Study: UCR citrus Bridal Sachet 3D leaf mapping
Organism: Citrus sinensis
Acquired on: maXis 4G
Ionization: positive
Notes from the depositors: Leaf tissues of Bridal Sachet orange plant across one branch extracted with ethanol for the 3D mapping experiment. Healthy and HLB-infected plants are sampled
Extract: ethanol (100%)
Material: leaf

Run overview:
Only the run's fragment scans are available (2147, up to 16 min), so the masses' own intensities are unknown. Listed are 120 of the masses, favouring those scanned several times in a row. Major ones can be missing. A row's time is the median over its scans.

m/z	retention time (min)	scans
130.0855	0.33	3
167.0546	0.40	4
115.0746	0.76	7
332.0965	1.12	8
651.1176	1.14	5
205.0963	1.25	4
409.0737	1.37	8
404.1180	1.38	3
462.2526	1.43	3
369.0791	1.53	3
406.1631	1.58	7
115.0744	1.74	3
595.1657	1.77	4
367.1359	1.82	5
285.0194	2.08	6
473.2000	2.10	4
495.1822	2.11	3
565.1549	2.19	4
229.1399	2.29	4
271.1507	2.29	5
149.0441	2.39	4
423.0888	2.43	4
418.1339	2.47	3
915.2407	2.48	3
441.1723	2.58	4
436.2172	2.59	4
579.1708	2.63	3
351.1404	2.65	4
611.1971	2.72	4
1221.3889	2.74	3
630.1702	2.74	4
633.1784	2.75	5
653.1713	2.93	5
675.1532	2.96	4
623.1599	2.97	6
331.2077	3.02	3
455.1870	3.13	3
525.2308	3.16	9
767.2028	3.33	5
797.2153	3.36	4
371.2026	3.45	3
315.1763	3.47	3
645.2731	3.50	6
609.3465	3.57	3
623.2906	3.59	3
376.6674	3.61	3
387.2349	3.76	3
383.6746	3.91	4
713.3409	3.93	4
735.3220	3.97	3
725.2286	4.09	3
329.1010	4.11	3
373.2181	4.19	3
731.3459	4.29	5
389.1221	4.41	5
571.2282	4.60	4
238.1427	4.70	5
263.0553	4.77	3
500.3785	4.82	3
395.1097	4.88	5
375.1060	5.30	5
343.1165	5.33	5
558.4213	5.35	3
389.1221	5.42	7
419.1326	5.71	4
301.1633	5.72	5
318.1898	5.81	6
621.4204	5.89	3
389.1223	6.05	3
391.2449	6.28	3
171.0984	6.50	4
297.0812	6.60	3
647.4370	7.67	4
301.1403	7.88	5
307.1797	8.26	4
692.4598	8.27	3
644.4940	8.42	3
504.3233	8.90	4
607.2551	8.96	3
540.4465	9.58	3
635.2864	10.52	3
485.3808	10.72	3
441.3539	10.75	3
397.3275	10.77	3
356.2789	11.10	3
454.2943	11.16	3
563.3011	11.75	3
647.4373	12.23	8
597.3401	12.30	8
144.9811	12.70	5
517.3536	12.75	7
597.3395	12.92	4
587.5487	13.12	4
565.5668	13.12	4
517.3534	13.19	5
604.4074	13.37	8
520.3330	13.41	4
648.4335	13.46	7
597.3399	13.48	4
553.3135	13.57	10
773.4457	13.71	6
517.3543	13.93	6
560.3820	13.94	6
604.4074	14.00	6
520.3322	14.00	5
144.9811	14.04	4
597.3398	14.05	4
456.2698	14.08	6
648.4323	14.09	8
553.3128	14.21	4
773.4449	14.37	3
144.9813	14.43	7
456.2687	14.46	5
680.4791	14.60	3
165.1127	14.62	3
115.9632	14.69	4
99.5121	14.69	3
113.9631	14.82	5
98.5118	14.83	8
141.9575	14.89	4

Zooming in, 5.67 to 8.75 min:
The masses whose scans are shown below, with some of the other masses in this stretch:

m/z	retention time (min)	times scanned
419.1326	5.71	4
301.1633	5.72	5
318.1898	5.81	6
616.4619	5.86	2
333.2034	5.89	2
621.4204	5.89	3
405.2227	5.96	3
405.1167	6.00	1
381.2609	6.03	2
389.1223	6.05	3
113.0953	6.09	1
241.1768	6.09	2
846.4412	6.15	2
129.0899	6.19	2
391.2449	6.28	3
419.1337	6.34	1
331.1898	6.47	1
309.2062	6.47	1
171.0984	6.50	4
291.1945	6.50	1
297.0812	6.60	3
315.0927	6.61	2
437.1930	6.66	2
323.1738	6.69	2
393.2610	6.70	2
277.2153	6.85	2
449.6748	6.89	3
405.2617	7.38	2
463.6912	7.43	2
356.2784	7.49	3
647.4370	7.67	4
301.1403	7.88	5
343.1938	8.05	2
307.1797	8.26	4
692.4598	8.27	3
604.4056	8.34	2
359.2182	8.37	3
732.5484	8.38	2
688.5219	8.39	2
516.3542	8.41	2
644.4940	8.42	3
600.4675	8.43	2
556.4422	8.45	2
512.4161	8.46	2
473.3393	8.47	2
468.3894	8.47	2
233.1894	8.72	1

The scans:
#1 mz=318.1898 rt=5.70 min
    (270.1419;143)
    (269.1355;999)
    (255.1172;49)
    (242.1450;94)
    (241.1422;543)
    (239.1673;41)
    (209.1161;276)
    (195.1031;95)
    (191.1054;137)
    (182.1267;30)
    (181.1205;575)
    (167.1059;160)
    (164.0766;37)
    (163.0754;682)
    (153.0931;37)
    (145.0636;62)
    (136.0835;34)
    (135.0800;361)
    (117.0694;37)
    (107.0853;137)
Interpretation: Ion C15H28NO6+, likely [M+NH4]+ of C15H24O6; structure open. (p = 0.96).
Peaks:
  107.0853 = C8H11+
  135.0800 = C9H11O+
  145.0636 = C10H9O+
  163.0754 = C10H11O2+
  167.1059 = C10H15O2+
  181.1205 = C11H17O2+
  191.1054 = C12H15O2+
  209.1161 = C12H17O3+
  241.1422 = C13H21O4+ loss of C2H7NO2
  269.1355 = C14H21O5+

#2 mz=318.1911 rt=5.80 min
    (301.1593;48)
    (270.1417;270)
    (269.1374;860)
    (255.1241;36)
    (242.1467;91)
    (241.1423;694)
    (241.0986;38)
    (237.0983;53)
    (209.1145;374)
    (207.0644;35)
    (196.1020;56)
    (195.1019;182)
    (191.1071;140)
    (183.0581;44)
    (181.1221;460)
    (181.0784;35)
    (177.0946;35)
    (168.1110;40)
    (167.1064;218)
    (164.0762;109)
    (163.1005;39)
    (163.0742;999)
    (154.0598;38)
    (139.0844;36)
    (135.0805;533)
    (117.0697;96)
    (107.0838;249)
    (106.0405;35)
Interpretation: Ion C15H28NO6+, likely [M+NH4]+ of C15H24O6; structure open. (p = 0.94).
Peaks:
  107.0838 = C8H11+
  117.0697 = C9H9+
  135.0805 = C9H11O+
  163.0742 = C10H11O2+
  167.1064 = C10H15O2+
  181.1221 = C11H17O2+
  191.1071 = C12H15O2+
  209.1145 = C12H17O3+
  241.1423 = C13H21O4+ loss of C2H7NO2
  269.1374 = C14H21O5+

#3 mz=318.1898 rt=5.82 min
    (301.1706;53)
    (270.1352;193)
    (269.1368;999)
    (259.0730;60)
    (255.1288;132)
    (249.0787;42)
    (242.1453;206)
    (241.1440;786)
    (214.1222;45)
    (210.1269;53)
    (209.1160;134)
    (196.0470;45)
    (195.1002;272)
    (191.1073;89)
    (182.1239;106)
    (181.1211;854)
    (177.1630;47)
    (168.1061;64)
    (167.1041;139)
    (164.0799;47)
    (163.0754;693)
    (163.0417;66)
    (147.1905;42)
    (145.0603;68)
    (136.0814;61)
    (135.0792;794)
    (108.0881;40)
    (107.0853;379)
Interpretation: Ion C15H28NO6+, likely [M+NH4]+ of C15H24O6; structure open. (p = 0.94).
Peaks:
  107.0853 = C8H11+
  135.0792 = C9H11O+
  163.0754 = C10H11O2+
  177.1630 = C13H21+
  181.1211 = C11H17O2+
  191.1073 = C12H15O2+
  209.1160 = C12H17O3+
  214.1222 = C14H16NO+
  241.1440 = C13H21O4+ loss of C2H7NO2
  269.1368 = C14H21O5+
  270.1352 = C13H20NO5+

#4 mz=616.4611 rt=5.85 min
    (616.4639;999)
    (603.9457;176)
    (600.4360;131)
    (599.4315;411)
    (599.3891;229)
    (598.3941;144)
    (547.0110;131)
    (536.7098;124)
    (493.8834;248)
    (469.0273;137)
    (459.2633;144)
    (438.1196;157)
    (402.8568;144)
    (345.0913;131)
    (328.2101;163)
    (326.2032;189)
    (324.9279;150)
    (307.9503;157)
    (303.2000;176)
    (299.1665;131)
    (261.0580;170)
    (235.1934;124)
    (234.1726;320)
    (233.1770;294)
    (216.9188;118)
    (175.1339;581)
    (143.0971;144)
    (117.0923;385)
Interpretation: Tentative composition C30H66NO11+.

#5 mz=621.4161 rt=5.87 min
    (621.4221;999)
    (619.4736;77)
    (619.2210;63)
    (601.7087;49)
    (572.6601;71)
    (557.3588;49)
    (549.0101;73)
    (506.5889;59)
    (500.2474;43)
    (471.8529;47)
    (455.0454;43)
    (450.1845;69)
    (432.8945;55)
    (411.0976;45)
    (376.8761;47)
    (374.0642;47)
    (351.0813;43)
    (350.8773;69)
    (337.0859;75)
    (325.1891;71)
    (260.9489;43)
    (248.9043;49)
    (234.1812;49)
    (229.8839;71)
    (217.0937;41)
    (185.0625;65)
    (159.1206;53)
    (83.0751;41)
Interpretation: Composition C30H62NaO11+; not identified further. This ion alone may not settle the call.

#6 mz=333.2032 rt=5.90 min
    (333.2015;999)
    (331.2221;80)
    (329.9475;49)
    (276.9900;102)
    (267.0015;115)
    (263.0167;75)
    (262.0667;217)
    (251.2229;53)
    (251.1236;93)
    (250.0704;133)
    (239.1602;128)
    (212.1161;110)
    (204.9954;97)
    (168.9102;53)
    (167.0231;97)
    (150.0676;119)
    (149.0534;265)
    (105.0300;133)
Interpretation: Tentative composition C20H29O4+. A better scan would help confirm this. Some main peaks are unassigned, so the spectrum may be mixed.

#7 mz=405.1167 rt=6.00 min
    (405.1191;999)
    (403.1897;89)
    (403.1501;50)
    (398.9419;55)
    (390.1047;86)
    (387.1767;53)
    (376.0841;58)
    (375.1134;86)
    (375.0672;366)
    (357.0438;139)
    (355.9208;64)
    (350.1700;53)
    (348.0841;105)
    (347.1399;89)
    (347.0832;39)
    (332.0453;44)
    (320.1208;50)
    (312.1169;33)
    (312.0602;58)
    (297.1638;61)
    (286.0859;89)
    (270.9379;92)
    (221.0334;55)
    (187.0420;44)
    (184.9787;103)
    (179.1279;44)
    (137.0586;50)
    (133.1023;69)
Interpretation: Tentative composition C20H21O9+. A better scan would help confirm this.

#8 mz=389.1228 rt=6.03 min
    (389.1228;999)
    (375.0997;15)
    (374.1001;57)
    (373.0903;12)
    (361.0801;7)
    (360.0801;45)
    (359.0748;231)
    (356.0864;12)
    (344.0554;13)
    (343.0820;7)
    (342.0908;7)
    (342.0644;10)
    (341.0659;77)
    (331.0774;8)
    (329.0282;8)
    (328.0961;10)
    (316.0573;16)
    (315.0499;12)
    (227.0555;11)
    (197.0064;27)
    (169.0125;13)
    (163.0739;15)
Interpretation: [M+H]+, C20H20O8, COc1ccc(-c2cc(=O)c3c(O)c(OC)c(OC)c(OC)c3o2)cc1OC, 5-Demethylnobiletin [level 2]. Belongs to Phenylpropanoids and polyketides > Flavonoids.
Peaks:
  163.0739 = C10H11O2+
  169.0125 = C7H5O5+
  197.0064 = C8H5O6+
  227.0555 = C10H11O6+
  331.0774 = C17H15O7+ loss of C3H6O
  341.0659 = C18H13O7+
  343.0820 = C18H15O7+ loss of C2H6O
  359.0748 = C18H15O8+ loss of C2H6
  373.0903 = C19H17O8+ loss of CH4
  389.1228 = C20H21O8+ (precursor)

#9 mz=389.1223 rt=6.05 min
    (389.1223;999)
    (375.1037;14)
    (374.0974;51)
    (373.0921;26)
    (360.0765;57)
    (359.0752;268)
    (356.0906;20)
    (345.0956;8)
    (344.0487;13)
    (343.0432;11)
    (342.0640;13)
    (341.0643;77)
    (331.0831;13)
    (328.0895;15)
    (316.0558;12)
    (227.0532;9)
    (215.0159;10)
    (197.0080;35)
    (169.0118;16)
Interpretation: 5-Demethylnobiletin, C20H20O8, [M+H]+, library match (level 2). SMILES COc1ccc(-c2cc(=O)c3c(O)c(OC)c(OC)c(OC)c3o2)cc1OC. Belongs to Phenylpropanoids and polyketides > Flavonoids.
Peaks:
  169.0118 = C7H5O5+
  197.0080 = C8H5O6+
  215.0159 = C8H7O7+
  227.0532 = C10H11O6+
  331.0831 = C17H15O7+ loss of C3H6O
  341.0643 = C18H13O7+
  345.0956 = C18H17O7+ loss of C2H4O
  359.0752 = C18H15O8+ loss of C2H6
  373.0921 = C19H17O8+ loss of CH4
  389.1223 = C20H21O8+ (precursor)

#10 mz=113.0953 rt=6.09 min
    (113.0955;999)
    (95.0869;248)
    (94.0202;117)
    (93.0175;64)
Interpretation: Tentative composition C7H13O+. A better scan would help confirm this.

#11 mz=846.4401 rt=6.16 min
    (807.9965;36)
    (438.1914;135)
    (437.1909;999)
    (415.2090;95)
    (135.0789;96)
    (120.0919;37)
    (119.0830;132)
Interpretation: Tentative composition C48H64NO12+. This ion alone may not settle the call. (p = 0.77).
Peaks:
  135.0789 = C9H11O+
  415.2090 = C24H31O6+

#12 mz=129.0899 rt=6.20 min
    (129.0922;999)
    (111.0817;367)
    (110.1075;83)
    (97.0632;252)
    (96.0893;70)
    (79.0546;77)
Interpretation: Losses from the precursor: CH4O to 97.0632.

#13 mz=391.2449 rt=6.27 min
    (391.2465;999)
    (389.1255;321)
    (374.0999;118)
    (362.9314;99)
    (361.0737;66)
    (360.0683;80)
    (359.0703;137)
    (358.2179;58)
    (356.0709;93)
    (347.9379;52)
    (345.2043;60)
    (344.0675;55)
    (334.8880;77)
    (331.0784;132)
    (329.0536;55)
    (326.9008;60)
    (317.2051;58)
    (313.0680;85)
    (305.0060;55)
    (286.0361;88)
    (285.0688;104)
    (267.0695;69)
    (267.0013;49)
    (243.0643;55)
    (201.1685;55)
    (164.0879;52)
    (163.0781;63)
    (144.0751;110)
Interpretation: Losses from the precursor: C2H6O to 345.2043. Fragments with one fitting formula: 144.0751 C5H10N3O2+.

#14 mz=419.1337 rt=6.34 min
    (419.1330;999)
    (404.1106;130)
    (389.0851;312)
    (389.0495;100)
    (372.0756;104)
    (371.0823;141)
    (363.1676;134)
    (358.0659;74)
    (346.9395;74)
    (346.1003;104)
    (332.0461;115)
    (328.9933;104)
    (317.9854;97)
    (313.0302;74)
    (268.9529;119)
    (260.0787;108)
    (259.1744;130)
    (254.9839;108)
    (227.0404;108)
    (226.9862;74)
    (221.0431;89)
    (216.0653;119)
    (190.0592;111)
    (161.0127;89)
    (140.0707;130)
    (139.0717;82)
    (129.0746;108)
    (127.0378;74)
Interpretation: Composition C21H23O9+; not identified further. A better scan would help confirm this.

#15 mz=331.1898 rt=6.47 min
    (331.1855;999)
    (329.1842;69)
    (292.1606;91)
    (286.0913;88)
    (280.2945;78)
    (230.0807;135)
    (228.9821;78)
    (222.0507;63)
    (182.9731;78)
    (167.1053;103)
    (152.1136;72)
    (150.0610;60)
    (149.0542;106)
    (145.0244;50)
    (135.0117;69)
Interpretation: Tentative composition C18H28NaO4+. This ion alone may not settle the call.

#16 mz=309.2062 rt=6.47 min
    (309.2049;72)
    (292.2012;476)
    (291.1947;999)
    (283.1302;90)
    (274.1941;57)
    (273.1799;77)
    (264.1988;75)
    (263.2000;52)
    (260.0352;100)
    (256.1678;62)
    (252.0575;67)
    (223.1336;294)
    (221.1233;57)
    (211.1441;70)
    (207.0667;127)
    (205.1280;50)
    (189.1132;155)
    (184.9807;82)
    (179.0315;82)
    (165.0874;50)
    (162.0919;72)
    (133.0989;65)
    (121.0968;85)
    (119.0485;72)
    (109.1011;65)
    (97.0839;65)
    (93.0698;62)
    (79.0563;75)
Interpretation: Tentative composition C18H29O4+. (p = 0.81).
Peaks:
  93.0698 = C7H9+
  109.1011 = C8H13+
  119.0485 = C8H7O+
  189.1132 = C9H17O4+
  223.1336 = C13H19O3+ loss of C5H10O
  263.2000 = C17H27O2+ loss of CH2O2
  291.1947 = C18H27O3+ loss of H2O
  309.2049 = C18H29O4+ (precursor)

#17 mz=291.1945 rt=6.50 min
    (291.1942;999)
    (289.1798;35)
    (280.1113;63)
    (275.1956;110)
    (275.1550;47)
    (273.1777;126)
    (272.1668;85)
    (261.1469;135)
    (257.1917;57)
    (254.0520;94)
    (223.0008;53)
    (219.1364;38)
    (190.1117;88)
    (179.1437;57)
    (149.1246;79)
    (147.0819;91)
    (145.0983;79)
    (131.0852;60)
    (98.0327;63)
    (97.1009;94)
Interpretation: Tentative composition C18H27O3+. A better scan would help confirm this.

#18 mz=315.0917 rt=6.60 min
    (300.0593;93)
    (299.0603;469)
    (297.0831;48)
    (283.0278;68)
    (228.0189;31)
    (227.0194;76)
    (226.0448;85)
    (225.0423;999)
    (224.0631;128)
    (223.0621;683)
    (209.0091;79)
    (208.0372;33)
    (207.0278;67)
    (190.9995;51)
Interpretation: Likely siloxane background ion. (p = 0.95)

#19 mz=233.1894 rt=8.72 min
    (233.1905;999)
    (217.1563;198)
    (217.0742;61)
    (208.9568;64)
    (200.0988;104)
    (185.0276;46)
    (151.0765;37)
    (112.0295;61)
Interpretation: Tentative composition C16H25O+. Possibly formed in the source.

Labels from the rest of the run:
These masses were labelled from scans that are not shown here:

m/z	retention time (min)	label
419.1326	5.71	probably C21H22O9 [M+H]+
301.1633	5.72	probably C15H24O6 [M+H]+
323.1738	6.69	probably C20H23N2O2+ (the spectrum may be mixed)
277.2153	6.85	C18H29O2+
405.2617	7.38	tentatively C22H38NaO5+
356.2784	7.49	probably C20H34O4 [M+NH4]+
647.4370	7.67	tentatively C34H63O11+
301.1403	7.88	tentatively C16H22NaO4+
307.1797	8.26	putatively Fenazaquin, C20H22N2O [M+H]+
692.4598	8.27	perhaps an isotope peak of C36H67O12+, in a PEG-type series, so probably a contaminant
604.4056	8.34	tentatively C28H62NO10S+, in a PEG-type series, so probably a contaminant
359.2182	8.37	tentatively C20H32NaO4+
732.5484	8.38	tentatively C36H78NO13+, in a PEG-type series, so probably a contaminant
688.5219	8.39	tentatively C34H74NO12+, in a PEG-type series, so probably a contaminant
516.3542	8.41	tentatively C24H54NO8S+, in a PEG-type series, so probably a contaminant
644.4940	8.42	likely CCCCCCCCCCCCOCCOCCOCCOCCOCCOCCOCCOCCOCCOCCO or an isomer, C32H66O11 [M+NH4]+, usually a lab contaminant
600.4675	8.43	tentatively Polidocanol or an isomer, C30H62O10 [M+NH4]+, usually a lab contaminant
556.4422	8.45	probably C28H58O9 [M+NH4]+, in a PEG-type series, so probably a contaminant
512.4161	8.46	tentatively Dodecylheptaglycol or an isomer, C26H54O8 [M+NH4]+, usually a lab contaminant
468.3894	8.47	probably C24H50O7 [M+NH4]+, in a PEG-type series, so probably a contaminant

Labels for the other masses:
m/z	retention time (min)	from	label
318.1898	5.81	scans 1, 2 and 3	probably C15H24O6 [M+NH4]+
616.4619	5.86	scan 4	tentatively C30H66NO11+
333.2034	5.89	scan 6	tentatively C20H29O4+ (the spectrum may be mixed)
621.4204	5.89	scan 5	probably C30H62NaO11+
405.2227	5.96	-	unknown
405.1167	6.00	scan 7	tentatively C20H21O9+
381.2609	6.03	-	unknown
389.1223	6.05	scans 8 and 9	putatively 5-Demethylnobiletin, C20H20O8 [M+H]+
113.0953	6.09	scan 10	tentatively C7H13O+
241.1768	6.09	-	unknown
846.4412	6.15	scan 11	tentatively C48H64NO12+
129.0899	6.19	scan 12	unknown
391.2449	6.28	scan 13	unknown
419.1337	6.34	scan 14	probably C21H23O9+
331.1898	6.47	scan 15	tentatively C18H28NaO4+
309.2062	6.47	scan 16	tentatively C18H29O4+
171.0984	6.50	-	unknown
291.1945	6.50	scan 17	tentatively C18H27O3+
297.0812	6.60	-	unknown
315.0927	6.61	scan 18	probably a siloxane background ion
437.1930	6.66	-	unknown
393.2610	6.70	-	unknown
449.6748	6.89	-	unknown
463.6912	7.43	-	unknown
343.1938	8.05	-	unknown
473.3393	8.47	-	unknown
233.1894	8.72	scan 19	tentatively C16H25O+